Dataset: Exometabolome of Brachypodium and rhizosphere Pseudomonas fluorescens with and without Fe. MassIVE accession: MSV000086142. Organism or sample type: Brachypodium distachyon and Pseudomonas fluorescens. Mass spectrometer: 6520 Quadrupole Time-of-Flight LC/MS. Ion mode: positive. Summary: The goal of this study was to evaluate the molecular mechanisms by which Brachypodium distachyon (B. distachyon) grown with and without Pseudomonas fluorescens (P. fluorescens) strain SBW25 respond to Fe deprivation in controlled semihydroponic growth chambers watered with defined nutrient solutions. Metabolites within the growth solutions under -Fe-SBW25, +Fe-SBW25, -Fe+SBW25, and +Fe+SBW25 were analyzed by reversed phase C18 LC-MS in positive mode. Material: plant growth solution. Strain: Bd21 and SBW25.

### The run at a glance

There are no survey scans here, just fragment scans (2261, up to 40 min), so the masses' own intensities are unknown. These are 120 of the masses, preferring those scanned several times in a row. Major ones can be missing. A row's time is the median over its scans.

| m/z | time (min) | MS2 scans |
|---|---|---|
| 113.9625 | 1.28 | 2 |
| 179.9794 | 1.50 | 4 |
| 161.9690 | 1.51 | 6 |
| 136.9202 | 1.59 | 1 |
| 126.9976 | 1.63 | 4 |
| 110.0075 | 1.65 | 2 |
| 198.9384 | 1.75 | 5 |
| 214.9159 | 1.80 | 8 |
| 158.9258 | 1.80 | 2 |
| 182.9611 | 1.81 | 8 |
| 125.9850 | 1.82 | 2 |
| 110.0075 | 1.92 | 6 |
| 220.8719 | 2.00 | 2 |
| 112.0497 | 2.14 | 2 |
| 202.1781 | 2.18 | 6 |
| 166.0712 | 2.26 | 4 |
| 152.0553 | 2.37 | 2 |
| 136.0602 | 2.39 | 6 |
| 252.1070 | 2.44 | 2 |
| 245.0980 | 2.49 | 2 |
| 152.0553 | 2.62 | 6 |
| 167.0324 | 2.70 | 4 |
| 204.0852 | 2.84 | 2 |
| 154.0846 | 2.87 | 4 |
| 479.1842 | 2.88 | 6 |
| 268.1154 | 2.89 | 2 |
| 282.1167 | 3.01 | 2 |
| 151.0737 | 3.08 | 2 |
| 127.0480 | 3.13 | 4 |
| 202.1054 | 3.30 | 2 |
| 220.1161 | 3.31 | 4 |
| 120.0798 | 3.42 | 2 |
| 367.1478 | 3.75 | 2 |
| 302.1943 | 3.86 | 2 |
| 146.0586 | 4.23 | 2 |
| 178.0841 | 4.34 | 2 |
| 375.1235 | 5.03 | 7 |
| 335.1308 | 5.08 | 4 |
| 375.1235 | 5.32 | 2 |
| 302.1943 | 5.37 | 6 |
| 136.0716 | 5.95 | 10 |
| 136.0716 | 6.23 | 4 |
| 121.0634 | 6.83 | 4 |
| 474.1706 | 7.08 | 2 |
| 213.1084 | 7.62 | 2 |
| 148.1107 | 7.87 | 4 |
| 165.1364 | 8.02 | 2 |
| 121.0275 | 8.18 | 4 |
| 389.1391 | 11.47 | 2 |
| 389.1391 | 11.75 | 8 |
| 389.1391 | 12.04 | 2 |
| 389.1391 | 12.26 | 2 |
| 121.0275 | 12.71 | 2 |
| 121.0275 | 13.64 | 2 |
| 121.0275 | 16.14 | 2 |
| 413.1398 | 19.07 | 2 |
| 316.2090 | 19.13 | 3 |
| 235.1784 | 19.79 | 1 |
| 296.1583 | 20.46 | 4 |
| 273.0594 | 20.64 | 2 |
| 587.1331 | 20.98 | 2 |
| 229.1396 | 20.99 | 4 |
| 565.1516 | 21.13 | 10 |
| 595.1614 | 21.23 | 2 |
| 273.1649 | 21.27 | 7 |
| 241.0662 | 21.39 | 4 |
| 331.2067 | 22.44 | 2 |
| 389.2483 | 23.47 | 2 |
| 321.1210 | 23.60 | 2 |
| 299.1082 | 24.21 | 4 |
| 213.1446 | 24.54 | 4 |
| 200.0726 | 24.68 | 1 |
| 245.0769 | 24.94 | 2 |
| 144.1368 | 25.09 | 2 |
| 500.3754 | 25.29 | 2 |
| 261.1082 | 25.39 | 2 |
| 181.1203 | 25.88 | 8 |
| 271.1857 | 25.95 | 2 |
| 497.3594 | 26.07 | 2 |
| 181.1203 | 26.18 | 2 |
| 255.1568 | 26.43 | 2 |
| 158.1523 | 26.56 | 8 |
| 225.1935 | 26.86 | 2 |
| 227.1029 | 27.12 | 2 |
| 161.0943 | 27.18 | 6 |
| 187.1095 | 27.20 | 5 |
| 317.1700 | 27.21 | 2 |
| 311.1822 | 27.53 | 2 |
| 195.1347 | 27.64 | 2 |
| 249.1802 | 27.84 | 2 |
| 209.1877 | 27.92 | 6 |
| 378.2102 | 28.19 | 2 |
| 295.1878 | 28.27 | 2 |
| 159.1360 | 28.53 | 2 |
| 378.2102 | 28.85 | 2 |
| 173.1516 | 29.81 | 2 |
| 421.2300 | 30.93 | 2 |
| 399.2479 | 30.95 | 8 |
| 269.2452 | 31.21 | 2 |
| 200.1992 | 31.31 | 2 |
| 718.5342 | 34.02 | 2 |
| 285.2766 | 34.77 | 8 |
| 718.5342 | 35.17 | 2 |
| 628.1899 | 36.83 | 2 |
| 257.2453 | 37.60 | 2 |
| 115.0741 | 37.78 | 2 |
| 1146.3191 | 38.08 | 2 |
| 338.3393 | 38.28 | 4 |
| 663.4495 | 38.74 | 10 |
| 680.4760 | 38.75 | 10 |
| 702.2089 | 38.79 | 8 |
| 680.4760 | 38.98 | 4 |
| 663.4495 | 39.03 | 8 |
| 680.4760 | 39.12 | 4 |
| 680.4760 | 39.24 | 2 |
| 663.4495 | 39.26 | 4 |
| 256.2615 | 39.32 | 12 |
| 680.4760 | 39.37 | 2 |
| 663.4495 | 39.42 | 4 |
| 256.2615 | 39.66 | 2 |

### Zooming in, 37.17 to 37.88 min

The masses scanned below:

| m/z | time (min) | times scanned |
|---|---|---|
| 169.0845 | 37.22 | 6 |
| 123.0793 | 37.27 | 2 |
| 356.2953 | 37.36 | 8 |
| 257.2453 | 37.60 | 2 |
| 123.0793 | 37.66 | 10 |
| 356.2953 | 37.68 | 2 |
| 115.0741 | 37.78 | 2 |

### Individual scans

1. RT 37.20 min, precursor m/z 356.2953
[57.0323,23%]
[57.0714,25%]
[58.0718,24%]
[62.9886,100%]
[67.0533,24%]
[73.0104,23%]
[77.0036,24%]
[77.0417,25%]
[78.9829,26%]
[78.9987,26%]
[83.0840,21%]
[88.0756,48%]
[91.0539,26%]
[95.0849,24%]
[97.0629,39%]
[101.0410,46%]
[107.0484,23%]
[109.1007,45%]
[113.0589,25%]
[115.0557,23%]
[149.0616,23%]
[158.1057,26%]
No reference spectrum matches. Candidate ion formulas, none certain: C21H42NOS+ 0.39. Fragments with one fitting formula: 109.1007 C8H13+, 95.0849 C7H11+, 91.0539 C7H7+, 88.0756 C4H10NO+, 83.0840 C6H11+, 67.0533 C5H7+, 57.0323 C3H5O+. Often a marker: 91.0539 (benzyl or tropylium); isomers are possible.

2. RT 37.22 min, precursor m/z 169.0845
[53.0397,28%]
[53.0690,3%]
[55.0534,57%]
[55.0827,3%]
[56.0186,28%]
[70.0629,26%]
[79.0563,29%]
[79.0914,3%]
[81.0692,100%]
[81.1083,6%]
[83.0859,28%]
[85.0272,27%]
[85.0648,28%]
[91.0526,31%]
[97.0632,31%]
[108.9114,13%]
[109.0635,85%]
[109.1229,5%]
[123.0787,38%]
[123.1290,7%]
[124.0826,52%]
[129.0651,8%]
C9H13O3+; most likely C9H12O3 as [M+H]+. No structure assigned. Confidence 0.81.
Peak formulas, by exact mass: 55.0534 C4H7+ | 81.0692 C6H9+ | 85.0272 C4H5O2+ | 85.0648 C5H9O+ | 91.0526 C7H7+ | 97.0632 C6H9O+ | 109.0635 C7H9O+ | 123.0787 C8H11O+

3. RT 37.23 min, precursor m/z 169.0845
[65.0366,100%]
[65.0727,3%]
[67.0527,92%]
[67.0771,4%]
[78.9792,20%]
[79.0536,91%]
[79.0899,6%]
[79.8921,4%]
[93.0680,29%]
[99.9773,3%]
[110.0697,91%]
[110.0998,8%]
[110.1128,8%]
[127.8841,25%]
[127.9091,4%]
C9H13O3+; most likely C9H12O3 as [M+H]+. No structure assigned. Much of the strong signal is not assigned to this ion.

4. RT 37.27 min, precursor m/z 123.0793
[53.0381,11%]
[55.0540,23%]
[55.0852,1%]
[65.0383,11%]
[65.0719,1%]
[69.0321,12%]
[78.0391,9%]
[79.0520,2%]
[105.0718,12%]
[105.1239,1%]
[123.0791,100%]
C8H11O+; most likely C8H10O as [M+H]+. No structure assigned. Confidence 0.78.
Ranked candidates for C8H10O [M+H]+: 5-Hepten-3-yn-2-one, 6-methyl- (9CI), CC(=O)C#CC=C(C)C 8% | 3-prop-2-ynylcyclopent-2-en-1-ol, C#CCC1=CC(O)CC1 7% | 2,5-dimethylphenol, Cc1ccc(C)c(O)c1 6% | none of these 79%
Peak formulas, by exact mass: 53.0381 C4H5+ | 55.0540 C4H7+ | 65.0383 C5H5+ | 69.0321 C4H5O+ | 123.0791 C8H11O+ precursor

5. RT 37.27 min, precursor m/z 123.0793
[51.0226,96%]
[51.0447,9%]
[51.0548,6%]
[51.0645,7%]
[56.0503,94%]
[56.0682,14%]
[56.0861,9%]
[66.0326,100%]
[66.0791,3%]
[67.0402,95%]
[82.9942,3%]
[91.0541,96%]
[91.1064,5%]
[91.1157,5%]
C8H11O+; most likely C8H10O as [M+H]+. No structure assigned. Much of the strong signal is not assigned to this ion.

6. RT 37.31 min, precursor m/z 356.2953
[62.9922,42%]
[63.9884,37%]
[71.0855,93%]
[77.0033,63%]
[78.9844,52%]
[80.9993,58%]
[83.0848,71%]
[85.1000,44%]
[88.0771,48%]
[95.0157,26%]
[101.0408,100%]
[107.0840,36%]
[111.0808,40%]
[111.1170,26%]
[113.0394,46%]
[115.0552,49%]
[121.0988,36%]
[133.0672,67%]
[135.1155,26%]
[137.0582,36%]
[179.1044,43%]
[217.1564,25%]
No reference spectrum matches. Candidate ion formulas, none certain: C21H42NOS+ 0.09. Fragments with one fitting formula: 135.1155 C10H15+, 111.1170 C8H15+, 107.0840 C8H11+, 85.1000 C6H13+, 83.0848 C6H11+, 71.0855 C5H11+.

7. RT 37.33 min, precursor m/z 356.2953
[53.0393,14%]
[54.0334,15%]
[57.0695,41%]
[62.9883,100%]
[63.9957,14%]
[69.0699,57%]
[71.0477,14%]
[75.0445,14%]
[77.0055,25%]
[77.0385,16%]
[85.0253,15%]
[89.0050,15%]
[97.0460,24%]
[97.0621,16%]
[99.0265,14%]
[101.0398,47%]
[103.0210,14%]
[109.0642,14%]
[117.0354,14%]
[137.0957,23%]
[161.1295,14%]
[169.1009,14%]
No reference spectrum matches. No confident formula. Fragments with one fitting formula: 169.1009 C13H13+, 137.0957 C9H13O+, 109.0642 C7H9O+, 77.0385 C6H5+, 75.0445 C3H7O2+, 69.0699 C5H9+, 57.0695 C4H9+, 54.0334 C3H4N+.

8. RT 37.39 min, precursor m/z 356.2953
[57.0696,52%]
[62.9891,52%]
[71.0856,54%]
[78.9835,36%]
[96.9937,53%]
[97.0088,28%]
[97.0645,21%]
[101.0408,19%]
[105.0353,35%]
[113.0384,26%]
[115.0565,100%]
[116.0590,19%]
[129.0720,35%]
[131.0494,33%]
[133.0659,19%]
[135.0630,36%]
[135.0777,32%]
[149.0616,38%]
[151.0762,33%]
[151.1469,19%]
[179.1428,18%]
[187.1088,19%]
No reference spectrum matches. No confident formula. Fragments with one fitting formula: 151.1469 C11H19+, 113.0384 C9H5+, 97.0645 C6H9O+, 71.0856 C5H11+, 57.0696 C4H9+.

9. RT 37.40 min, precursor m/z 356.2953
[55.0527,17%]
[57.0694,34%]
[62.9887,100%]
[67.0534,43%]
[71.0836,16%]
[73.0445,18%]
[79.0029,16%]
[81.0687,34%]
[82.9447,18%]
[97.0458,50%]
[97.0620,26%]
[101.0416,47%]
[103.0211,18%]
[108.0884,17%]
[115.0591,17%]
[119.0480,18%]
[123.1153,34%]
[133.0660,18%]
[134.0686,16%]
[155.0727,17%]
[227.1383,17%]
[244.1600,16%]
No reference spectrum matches. No confident formula. Fragments with one fitting formula: 123.1153 C9H15+, 81.0687 C6H9+, 67.0534 C5H7+, 57.0694 C4H9+, 55.0527 C4H7+.

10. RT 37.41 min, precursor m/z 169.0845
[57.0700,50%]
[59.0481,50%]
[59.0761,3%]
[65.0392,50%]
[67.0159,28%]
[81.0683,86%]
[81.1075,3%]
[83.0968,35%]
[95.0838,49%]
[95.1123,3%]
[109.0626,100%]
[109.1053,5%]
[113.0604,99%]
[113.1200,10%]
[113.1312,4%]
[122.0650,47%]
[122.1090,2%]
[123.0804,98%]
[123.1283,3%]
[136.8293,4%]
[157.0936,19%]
The ion is C9H13O3+. A better scan would help confirm this.

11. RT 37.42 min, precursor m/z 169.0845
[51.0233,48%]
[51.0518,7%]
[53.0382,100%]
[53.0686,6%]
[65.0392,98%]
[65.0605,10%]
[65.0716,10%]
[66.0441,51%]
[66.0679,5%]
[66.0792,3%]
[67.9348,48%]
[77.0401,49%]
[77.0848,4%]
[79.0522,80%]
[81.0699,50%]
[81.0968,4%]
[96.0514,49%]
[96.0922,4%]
The ion is C9H13O3+. A better scan would help confirm this.

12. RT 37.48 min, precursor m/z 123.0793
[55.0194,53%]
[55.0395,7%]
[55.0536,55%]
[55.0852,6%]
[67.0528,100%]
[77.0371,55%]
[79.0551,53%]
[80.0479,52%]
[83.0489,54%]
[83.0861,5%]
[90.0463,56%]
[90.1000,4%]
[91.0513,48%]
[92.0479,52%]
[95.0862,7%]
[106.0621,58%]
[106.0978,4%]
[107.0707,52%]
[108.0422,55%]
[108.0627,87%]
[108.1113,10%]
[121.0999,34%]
The ion is C8H11O+. Much of the strong signal is not assigned to this ion.

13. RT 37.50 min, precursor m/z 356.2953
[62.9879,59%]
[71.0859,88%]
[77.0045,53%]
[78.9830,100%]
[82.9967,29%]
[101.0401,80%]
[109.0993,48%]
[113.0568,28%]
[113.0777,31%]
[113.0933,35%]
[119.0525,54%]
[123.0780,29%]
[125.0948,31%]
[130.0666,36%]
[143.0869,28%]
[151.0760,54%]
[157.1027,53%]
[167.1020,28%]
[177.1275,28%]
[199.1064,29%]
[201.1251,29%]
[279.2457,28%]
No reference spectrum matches. No confident formula. Fragments with one fitting formula: 71.0859 C5H11+.

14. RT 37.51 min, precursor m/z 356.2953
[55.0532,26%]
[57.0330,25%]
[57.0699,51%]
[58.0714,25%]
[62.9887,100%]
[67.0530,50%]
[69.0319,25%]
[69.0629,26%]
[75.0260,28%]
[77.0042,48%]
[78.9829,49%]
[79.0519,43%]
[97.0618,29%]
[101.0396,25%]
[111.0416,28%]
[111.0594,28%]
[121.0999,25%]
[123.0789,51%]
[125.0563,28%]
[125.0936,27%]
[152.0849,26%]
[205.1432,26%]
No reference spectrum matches. Candidate ion formulas, none certain: C21H42NOS+ 0.40. Fragments with one fitting formula: 121.0999 C9H13+, 67.0530 C5H7+, 57.0699 C4H9+, 57.0330 C3H5O+, 55.0532 C4H7+.

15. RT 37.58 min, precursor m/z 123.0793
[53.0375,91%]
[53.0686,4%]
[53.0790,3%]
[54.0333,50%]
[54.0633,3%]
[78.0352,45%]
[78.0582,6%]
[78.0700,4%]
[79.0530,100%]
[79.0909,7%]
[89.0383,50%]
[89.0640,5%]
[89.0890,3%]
C8H11O+; most likely C8H10O as [M+H]+. No structure assigned. Confidence 0.81.
Peak formulas, by exact mass: 53.0375 C4H5+ | 79.0530 C6H7+ | 89.0383 C7H5+

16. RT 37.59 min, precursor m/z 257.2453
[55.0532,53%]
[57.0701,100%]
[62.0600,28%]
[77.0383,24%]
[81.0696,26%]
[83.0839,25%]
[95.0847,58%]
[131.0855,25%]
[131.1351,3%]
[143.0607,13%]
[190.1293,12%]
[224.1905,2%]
C16H33O2+; most likely C16H32O2 as [M+H]+. No structure assigned. Confidence 0.86.
Peak formulas, by exact mass: 55.0532 C4H7+ | 57.0701 C4H9+ | 81.0696 C6H9+ | 83.0839 C6H11+ | 95.0847 C7H11+

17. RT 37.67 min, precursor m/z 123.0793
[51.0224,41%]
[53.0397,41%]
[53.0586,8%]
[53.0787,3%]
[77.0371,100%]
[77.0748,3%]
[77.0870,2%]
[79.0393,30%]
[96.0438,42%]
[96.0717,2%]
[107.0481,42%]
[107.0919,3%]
C8H11O+; most likely C8H10O as [M+H]+. No structure assigned. Confidence 0.89.
Ranked candidates for C8H10O [M+H]+: 3,4-Xylenol, Cc1ccc(O)cc1C 17% | 2-Ethylphenol, CCc1ccccc1O 7% | 2,6-Xylenol, Cc1cccc(C)c1O 6% | none of these 70%
Peak formulas, by exact mass: 51.0224 C4H3+ | 77.0371 C6H5+ | 107.0481 C7H7O+

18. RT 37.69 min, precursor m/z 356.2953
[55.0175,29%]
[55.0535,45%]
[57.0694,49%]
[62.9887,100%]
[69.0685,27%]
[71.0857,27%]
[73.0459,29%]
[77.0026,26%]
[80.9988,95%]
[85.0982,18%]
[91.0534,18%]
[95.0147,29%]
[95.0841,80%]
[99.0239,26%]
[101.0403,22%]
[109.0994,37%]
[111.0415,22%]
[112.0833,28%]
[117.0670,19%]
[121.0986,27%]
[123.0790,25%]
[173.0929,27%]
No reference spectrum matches. No confident formula. Fragments with one fitting formula: 95.0841 C7H11+, 91.0534 C7H7+, 71.0857 C5H11+, 69.0685 C5H9+, 57.0694 C4H9+, 55.0535 C4H7+, 55.0175 C3H3O+. Often a marker: 91.0534 (benzyl or tropylium); isomers are possible.

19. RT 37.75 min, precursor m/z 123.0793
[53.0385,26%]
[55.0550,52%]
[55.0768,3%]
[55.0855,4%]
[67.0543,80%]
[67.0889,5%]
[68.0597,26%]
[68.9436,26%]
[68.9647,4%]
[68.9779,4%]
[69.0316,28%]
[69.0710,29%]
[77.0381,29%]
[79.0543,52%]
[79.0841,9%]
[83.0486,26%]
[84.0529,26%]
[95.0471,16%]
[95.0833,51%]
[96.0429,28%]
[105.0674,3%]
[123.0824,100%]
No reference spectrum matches. No confident formula. Mass differences fit CO to 95.0833, C2H4 to 95.0471, C2H6O to 77.0381. Fragments with one fitting formula: 79.0543 C6H7+, 77.0381 C6H5+, 67.0543 C5H7+, 53.0385 C4H5+.

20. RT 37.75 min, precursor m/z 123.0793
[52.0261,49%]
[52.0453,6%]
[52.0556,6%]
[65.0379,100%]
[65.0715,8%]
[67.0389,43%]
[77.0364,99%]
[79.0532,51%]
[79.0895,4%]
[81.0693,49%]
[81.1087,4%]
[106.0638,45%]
C8H11O+; most likely C8H10O as [M+H]+. No structure assigned. Much of the strong signal is not assigned to this ion.

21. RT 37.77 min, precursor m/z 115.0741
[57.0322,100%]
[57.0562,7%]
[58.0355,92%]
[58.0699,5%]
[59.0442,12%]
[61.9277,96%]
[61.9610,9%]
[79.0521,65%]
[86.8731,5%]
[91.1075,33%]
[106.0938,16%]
C6H11O2+; most likely C6H10O2 as [M+H]+. No structure assigned. Much of the strong signal is not assigned to this ion.

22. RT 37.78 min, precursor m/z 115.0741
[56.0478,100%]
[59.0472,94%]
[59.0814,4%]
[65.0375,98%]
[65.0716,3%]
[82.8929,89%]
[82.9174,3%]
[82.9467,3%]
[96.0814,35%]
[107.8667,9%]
C6H11O2+; most likely C6H10O2 as [M+H]+. No structure assigned. Much of the strong signal is not assigned to this ion.

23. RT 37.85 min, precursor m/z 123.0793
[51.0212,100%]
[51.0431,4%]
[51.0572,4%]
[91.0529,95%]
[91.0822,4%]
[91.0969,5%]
Ion formula probably C8H11O+. A better scan would help confirm this. Much of the strong signal is not assigned to this ion.

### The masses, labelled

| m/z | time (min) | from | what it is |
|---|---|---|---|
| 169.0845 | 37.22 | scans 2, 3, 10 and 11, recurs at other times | probably C9H12O3 [M+H]+ (perhaps background, or a peak's tail) |
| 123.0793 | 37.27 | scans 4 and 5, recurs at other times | probably C8H10O [M+H]+ (perhaps background, or a peak's tail) |
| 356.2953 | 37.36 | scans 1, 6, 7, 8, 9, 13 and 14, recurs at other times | unknown (perhaps background, or a peak's tail) |
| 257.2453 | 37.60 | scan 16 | probably C16H32O2 [M+H]+ |
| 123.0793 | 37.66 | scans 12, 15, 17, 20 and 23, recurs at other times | probably C8H10O [M+H]+ (perhaps background, or a peak's tail) |
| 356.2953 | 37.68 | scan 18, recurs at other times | unknown (perhaps background, or a peak's tail) |
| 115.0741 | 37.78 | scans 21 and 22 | probably C6H10O2 [M+H]+ (the spectrum may be mixed) |